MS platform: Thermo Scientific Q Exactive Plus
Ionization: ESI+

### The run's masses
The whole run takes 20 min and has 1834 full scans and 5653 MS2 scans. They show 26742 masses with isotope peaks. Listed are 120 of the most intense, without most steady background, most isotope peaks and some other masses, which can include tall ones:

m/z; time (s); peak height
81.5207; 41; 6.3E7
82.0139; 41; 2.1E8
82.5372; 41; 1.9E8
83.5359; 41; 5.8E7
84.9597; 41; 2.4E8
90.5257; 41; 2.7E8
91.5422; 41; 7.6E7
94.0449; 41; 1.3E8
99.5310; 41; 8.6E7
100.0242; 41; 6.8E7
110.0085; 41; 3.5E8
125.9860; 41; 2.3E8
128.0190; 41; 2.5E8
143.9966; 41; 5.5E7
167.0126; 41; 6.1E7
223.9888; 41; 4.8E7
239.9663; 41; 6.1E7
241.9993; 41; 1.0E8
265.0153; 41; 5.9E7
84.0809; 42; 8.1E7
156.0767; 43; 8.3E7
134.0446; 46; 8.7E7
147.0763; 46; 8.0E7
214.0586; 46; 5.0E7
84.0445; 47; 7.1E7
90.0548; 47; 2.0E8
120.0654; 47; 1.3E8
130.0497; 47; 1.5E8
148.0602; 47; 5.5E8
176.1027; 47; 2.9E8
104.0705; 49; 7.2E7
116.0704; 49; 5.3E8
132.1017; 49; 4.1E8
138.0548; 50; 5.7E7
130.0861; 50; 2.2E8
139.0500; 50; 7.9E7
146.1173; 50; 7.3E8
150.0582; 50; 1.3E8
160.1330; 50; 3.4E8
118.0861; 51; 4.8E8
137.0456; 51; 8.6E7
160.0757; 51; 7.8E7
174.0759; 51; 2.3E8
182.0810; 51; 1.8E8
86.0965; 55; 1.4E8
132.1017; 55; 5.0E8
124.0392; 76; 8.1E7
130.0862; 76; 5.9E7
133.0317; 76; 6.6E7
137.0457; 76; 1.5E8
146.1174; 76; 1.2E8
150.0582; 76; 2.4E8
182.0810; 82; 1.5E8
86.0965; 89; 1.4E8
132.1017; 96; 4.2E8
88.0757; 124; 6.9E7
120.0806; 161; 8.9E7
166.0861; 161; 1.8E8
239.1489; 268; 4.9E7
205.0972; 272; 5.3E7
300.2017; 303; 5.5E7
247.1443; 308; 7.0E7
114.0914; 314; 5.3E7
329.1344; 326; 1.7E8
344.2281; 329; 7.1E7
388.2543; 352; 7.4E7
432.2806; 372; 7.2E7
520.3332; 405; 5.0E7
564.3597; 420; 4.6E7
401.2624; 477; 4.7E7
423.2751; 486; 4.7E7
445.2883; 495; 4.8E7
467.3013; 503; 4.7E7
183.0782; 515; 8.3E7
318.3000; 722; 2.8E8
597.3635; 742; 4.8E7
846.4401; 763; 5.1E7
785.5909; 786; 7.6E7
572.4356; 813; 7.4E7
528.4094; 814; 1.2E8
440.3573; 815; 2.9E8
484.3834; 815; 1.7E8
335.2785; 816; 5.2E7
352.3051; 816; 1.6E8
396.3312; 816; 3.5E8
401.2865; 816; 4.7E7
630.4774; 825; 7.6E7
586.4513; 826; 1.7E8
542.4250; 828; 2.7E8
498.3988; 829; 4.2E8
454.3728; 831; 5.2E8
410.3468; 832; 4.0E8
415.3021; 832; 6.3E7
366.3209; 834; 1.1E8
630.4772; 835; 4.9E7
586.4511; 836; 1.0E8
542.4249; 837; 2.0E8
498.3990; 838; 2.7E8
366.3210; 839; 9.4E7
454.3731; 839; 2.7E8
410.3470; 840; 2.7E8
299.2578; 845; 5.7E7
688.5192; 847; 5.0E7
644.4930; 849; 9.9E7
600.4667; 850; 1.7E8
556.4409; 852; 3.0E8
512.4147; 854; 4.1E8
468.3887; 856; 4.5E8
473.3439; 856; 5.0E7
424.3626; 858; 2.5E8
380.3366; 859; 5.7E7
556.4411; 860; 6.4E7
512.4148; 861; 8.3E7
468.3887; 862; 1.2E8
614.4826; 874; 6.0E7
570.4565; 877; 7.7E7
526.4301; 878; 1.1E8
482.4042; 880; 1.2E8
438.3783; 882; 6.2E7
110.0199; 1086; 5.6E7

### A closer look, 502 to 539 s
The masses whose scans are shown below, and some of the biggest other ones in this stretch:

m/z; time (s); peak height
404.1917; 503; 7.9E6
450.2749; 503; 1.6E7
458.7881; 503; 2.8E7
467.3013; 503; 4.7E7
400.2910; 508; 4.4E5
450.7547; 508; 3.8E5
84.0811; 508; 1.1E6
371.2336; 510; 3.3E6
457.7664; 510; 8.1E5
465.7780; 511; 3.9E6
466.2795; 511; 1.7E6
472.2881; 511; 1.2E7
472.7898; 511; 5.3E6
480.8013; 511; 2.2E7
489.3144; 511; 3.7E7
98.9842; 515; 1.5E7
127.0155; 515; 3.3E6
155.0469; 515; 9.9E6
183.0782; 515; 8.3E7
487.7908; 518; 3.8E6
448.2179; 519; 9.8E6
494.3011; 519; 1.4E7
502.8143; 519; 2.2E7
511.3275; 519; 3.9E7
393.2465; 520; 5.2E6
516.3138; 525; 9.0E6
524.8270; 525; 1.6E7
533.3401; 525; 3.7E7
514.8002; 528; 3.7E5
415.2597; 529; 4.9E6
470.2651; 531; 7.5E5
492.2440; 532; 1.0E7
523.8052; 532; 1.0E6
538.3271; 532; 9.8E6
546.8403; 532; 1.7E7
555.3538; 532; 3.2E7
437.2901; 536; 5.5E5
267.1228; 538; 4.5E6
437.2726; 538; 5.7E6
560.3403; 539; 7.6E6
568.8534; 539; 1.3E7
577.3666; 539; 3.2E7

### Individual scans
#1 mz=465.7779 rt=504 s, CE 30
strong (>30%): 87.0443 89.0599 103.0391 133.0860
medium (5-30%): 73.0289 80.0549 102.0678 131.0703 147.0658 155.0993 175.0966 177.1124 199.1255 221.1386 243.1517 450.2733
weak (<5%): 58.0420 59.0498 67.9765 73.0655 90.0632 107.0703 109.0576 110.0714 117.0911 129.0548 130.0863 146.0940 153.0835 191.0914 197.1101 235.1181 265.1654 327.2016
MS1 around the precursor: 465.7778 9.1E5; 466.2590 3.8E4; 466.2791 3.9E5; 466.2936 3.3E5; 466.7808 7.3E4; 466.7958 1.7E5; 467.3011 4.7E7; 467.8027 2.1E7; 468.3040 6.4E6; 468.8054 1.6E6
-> Reads as multiply charged ion. Another ion of the same compound would help confirm this.

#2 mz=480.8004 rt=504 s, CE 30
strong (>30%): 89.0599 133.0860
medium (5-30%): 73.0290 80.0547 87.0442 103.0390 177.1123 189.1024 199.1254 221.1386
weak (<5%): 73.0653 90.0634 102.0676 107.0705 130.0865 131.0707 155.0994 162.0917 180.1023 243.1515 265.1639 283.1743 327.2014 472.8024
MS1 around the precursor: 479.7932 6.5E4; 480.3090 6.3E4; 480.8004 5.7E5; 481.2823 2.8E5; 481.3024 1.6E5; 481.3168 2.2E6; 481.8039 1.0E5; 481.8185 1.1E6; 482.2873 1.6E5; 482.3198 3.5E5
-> Small ions: 103.0390 C4H7O3+, 89.0599 C4H9O2+, 87.0442 C4H7O2+, 73.0290 C3H5O2+. Often a marker: 89.0599 (polyethylene glycol unit); isomers are possible. Formula: undetermined. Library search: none. The spectrum may be mixed.

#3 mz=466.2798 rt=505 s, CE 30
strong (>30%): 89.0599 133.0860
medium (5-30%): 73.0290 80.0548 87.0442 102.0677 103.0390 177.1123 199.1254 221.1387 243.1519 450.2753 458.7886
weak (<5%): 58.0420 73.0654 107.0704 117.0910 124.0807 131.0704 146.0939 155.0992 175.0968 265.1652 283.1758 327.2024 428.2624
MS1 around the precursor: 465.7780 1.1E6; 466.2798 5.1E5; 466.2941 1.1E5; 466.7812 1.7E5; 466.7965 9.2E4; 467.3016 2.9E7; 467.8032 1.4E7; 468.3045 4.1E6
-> Small ions: 103.0390 C4H7O3+, 89.0599 C4H9O2+, 87.0442 C4H7O2+, 73.0290 C3H5O2+. Often a marker: 89.0599 (polyethylene glycol unit); isomers are possible. Tentative formulas, best first: C25H40NO7+ 0.47. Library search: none. The spectrum may be mixed.

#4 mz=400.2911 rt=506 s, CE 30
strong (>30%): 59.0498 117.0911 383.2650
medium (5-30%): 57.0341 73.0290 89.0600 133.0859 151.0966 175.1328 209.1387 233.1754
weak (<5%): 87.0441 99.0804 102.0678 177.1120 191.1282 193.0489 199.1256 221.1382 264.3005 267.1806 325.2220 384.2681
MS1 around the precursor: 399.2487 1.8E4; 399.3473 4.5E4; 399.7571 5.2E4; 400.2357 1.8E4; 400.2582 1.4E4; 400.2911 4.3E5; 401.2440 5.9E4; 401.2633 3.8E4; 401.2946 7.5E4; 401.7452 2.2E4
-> Likely formula C18H38O8 ([M+NH4]+, ion C18H42NO8+).
Ranked candidates for C18H38O8 [M+NH4]+:
- CC(CO)OCC(C)OCC(C)OCC(C)OCCOCCOCCO (in silico): 17%
- not listed: 83%
Fragment ions:
- 57.0341 C3H5O+
- 59.0498 C3H7O+
- 73.0290 C3H5O2+
- 87.0441 C4H7O2+
- 89.0600 C4H9O2+
- 117.0911 C6H13O2+
- 151.0966 C6H15O4+
- 175.1328 C9H19O3+
- 177.1120 C8H17O4+
- 209.1387 C9H21O5+
- 383.2650 C18H39O8+ (loss of NH3)

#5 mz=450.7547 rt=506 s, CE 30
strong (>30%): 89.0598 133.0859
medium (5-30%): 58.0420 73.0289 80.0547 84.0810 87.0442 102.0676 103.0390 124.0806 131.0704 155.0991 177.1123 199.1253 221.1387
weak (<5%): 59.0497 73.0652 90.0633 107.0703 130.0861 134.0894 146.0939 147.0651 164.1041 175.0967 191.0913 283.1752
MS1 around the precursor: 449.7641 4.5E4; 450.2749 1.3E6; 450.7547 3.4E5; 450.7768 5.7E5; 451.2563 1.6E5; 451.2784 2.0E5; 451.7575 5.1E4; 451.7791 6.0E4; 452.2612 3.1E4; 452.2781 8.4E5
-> Small ions: 131.0704 C6H11O3+, 103.0390 C4H7O3+, 89.0598 C4H9O2+, 87.0442 C4H7O2+, 84.0810 C5H10N+, 73.0289 C3H5O2+. Often a marker: 89.0598 (polyethylene glycol unit); isomers are possible. Formula: undetermined. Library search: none. The spectrum may be mixed.

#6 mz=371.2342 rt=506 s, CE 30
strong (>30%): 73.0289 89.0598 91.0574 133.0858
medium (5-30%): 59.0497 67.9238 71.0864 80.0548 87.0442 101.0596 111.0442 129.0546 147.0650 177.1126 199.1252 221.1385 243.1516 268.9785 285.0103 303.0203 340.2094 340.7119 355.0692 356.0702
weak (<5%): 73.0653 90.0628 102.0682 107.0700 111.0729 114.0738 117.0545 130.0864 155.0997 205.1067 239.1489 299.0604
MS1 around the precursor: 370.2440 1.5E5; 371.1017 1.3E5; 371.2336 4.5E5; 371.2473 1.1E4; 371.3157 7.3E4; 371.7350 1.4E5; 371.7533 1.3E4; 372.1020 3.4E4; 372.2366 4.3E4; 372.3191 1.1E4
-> Small ions: 129.0546 C6H9O3+, 111.0442 C6H7O2+, 101.0596 C5H9O2+, 89.0598 C4H9O2+, 87.0442 C4H7O2+, 73.0289 C3H5O2+, 59.0497 C3H7O+. Often a marker: 89.0598 (polyethylene glycol unit); isomers are possible. Formula: undetermined. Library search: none.

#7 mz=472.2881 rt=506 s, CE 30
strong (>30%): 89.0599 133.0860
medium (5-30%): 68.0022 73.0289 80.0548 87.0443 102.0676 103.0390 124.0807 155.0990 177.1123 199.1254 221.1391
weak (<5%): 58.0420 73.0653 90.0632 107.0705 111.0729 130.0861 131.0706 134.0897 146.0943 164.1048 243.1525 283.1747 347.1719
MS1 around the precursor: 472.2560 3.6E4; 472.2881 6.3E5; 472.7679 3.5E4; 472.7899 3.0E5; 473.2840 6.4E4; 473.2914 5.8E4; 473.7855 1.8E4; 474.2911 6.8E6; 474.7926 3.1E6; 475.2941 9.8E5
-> Reads as multiply charged ion. Another ion of the same compound would help confirm this.

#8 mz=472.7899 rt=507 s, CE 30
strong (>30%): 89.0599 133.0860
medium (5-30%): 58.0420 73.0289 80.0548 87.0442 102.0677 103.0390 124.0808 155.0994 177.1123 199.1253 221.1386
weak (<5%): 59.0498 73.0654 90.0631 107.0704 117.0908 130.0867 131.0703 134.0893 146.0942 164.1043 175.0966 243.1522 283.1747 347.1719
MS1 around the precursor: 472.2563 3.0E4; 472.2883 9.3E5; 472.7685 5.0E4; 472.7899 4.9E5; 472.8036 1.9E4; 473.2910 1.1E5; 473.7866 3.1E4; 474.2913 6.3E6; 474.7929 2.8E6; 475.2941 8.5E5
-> Small ions: 103.0390 C4H7O3+, 89.0599 C4H9O2+, 87.0442 C4H7O2+, 73.0289 C3H5O2+. Often a marker: 89.0599 (polyethylene glycol unit); isomers are possible. Formula: undetermined. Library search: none. The spectrum may be mixed.

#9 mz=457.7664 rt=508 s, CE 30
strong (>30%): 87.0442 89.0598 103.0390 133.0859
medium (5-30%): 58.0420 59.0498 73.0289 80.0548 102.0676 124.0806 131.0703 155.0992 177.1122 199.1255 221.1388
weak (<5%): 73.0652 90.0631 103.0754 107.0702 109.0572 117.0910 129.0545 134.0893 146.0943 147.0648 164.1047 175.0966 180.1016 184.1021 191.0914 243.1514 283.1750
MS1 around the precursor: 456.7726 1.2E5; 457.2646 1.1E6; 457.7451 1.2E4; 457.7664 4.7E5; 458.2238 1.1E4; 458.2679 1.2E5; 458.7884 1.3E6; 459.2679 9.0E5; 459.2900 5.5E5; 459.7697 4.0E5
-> Small ions: 131.0703 C6H11O3+, 103.0390 C4H7O3+, 89.0598 C4H9O2+, 87.0442 C4H7O2+, 73.0289 C3H5O2+, 59.0498 C3H7O+. Often a marker: 89.0598 (polyethylene glycol unit); isomers are possible. Formula: undetermined. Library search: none. The spectrum may be mixed.

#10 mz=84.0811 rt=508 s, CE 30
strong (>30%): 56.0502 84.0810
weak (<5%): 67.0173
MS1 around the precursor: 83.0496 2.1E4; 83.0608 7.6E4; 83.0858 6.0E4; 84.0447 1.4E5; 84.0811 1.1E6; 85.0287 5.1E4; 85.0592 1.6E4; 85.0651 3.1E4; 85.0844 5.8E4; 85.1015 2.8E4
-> Likely formula C5H9N ([M+H]+, ion C5H10N+).
Ranked candidates:
- Pentanenitrile, CCCCC#N as [M+H]+: 8%
- Prolinol, OCC1CCCN1 as [M+H-H2O]+: 3%
- not listed: 89%
Fragment ions:
- 56.0502 C3H6N+ (loss of C2H4)
- 84.0810 precursor

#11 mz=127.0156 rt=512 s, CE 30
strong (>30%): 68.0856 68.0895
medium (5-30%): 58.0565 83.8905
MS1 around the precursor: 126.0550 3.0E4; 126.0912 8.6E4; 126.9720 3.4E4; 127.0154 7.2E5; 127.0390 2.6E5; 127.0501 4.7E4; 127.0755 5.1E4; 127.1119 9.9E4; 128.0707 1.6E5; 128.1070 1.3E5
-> Tentative composition C2H8O4P+. Some main peaks are unassigned, so the spectrum may be mixed.

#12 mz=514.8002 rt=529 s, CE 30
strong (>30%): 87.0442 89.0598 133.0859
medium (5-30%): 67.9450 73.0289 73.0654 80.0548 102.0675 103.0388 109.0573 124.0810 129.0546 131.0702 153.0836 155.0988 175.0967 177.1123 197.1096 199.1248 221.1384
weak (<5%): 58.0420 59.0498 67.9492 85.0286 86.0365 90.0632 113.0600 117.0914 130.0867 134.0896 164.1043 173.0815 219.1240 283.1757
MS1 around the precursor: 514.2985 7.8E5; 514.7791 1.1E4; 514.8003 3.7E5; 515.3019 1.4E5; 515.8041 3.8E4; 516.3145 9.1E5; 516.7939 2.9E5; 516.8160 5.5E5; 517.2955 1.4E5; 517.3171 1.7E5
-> Small ions: 131.0702 C6H11O3+, 129.0546 C6H9O3+, 103.0388 C4H7O3+, 89.0598 C4H9O2+, 87.0442 C4H7O2+, 73.0654 C4H9O+, 73.0289 C3H5O2+. Often a marker: 89.0598 (polyethylene glycol unit); isomers are possible. Formula: undetermined. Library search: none. The spectrum may be mixed.

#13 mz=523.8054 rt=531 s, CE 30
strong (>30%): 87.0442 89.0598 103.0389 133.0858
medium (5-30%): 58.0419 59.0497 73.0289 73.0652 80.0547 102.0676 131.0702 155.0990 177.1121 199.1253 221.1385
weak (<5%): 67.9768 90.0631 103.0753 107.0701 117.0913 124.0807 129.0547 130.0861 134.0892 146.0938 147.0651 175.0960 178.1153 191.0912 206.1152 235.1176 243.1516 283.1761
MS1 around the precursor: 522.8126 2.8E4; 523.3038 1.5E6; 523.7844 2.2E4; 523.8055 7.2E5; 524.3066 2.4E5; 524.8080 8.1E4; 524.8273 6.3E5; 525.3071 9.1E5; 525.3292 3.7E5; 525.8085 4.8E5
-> Small ions: 131.0702 C6H11O3+, 103.0389 C4H7O3+, 89.0598 C4H9O2+, 87.0442 C4H7O2+, 73.0652 C4H9O+, 73.0289 C3H5O2+, 59.0497 C3H7O+. Often a marker: 89.0598 (polyethylene glycol unit); isomers are possible. Formula: undetermined. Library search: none. The spectrum may be mixed.

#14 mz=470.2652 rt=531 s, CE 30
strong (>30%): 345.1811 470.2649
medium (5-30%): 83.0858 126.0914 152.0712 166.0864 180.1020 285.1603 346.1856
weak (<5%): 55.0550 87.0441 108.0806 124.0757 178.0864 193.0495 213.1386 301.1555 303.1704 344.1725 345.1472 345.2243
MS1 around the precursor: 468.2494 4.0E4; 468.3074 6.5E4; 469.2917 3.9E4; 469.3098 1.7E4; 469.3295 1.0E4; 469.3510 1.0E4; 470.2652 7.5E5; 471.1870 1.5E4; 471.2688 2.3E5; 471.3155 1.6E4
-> Tentative composition C26H36N3O5+. Possibly formed in the source.
Fragment ions:
- 55.0550 C4H7+
- 83.0858 C6H11+
- 124.0757 C7H10NO+
- 126.0914 C7H12NO+
- 152.0712 C8H10NO2+
- 166.0864 C9H12NO2+
- 178.0864 C10H12NO2+
- 180.1020 C10H14NO2+
- 285.1603 C17H21N2O2+
- 345.1472 C23H21O3+
- 345.1811 C19H25N2O4+
- 470.2649 precursor

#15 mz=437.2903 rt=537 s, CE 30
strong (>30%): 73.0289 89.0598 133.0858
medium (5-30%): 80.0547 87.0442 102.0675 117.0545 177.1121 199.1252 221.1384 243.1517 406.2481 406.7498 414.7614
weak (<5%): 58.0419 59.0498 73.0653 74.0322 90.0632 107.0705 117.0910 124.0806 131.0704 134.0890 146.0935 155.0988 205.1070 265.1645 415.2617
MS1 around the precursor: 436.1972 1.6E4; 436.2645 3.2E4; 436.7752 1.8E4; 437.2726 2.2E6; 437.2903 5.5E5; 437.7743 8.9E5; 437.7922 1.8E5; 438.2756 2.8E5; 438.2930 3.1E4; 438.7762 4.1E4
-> Tentative formulas, best first: C25H41O6+ 0.51. If C25H41O6+: fragments: 117.0545 C5H9O3+, 87.0442 C4H7O2+, 73.0289 C3H5O2+. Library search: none. The spectrum may be mixed.

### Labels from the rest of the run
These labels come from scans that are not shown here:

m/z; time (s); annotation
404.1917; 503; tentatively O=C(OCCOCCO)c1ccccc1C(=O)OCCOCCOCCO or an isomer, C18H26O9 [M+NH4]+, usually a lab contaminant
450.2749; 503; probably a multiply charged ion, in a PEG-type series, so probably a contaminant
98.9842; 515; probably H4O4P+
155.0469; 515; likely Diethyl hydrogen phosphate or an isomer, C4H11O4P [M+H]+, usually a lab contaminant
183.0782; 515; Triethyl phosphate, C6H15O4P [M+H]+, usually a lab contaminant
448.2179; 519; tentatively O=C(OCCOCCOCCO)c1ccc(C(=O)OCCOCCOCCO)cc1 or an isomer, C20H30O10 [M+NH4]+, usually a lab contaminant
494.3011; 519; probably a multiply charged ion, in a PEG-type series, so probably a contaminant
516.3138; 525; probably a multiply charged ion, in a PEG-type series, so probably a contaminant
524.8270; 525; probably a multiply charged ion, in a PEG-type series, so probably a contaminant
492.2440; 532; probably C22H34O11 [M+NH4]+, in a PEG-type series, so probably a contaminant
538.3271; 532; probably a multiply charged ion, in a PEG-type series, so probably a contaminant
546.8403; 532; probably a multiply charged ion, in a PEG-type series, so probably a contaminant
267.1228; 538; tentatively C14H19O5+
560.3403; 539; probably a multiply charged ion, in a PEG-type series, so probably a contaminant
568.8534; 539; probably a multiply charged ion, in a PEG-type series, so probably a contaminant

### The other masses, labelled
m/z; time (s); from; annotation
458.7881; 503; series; likely a PEG-type polymer or detergent, one of a series 44.026 Da apart in neutral mass
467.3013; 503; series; likely a PEG-type polymer or detergent, one of a series 44.026 Da apart in neutral mass
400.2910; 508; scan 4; probably C18H38O8 [M+NH4]+
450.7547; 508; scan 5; unlabelled
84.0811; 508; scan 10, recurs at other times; probably C5H9N [M+H]+ (perhaps background, or a peak's tail)
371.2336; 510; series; likely a PEG-type polymer or detergent, one of a series 44.026 Da apart in neutral mass
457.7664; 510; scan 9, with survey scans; probably an isotope peak of 457.2646
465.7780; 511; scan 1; probably a multiply charged ion, in a PEG-type series, so probably a contaminant
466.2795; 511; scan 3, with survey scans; probably an isotope peak of 465.7780
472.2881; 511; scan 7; probably a multiply charged ion, in a PEG-type series, so probably a contaminant
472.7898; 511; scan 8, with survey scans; probably an isotope peak of 472.2881
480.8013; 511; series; likely a PEG-type polymer or detergent, one of a series 44.026 Da apart in neutral mass
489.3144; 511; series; likely a PEG-type polymer or detergent, one of a series 44.026 Da apart in neutral mass
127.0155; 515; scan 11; tentatively C2H8O4P+ (the spectrum may be mixed)
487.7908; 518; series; likely a PEG-type polymer or detergent, one of a series 44.026 Da apart in neutral mass
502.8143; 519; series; likely a PEG-type polymer or detergent, one of a series 44.026 Da apart in neutral mass
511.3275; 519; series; likely a PEG-type polymer or detergent, one of a series 44.026 Da apart in neutral mass
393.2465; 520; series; likely a PEG-type polymer or detergent, one of a series 44.026 Da apart in neutral mass
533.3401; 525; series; likely a PEG-type polymer or detergent, one of a series 44.026 Da apart in neutral mass
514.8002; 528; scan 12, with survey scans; probably an isotope peak of 514.2985
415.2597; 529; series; likely a PEG-type polymer or detergent, one of a series 44.026 Da apart in neutral mass
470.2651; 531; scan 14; tentatively C26H36N3O5+
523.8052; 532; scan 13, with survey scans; probably an isotope peak of 523.3036
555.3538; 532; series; likely a PEG-type polymer or detergent, one of a series 44.026 Da apart in neutral mass
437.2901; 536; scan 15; unlabelled
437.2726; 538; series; likely a PEG-type polymer or detergent, one of a series 44.026 Da apart in neutral mass
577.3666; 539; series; likely a PEG-type polymer or detergent, one of a series 44.026 Da apart in neutral mass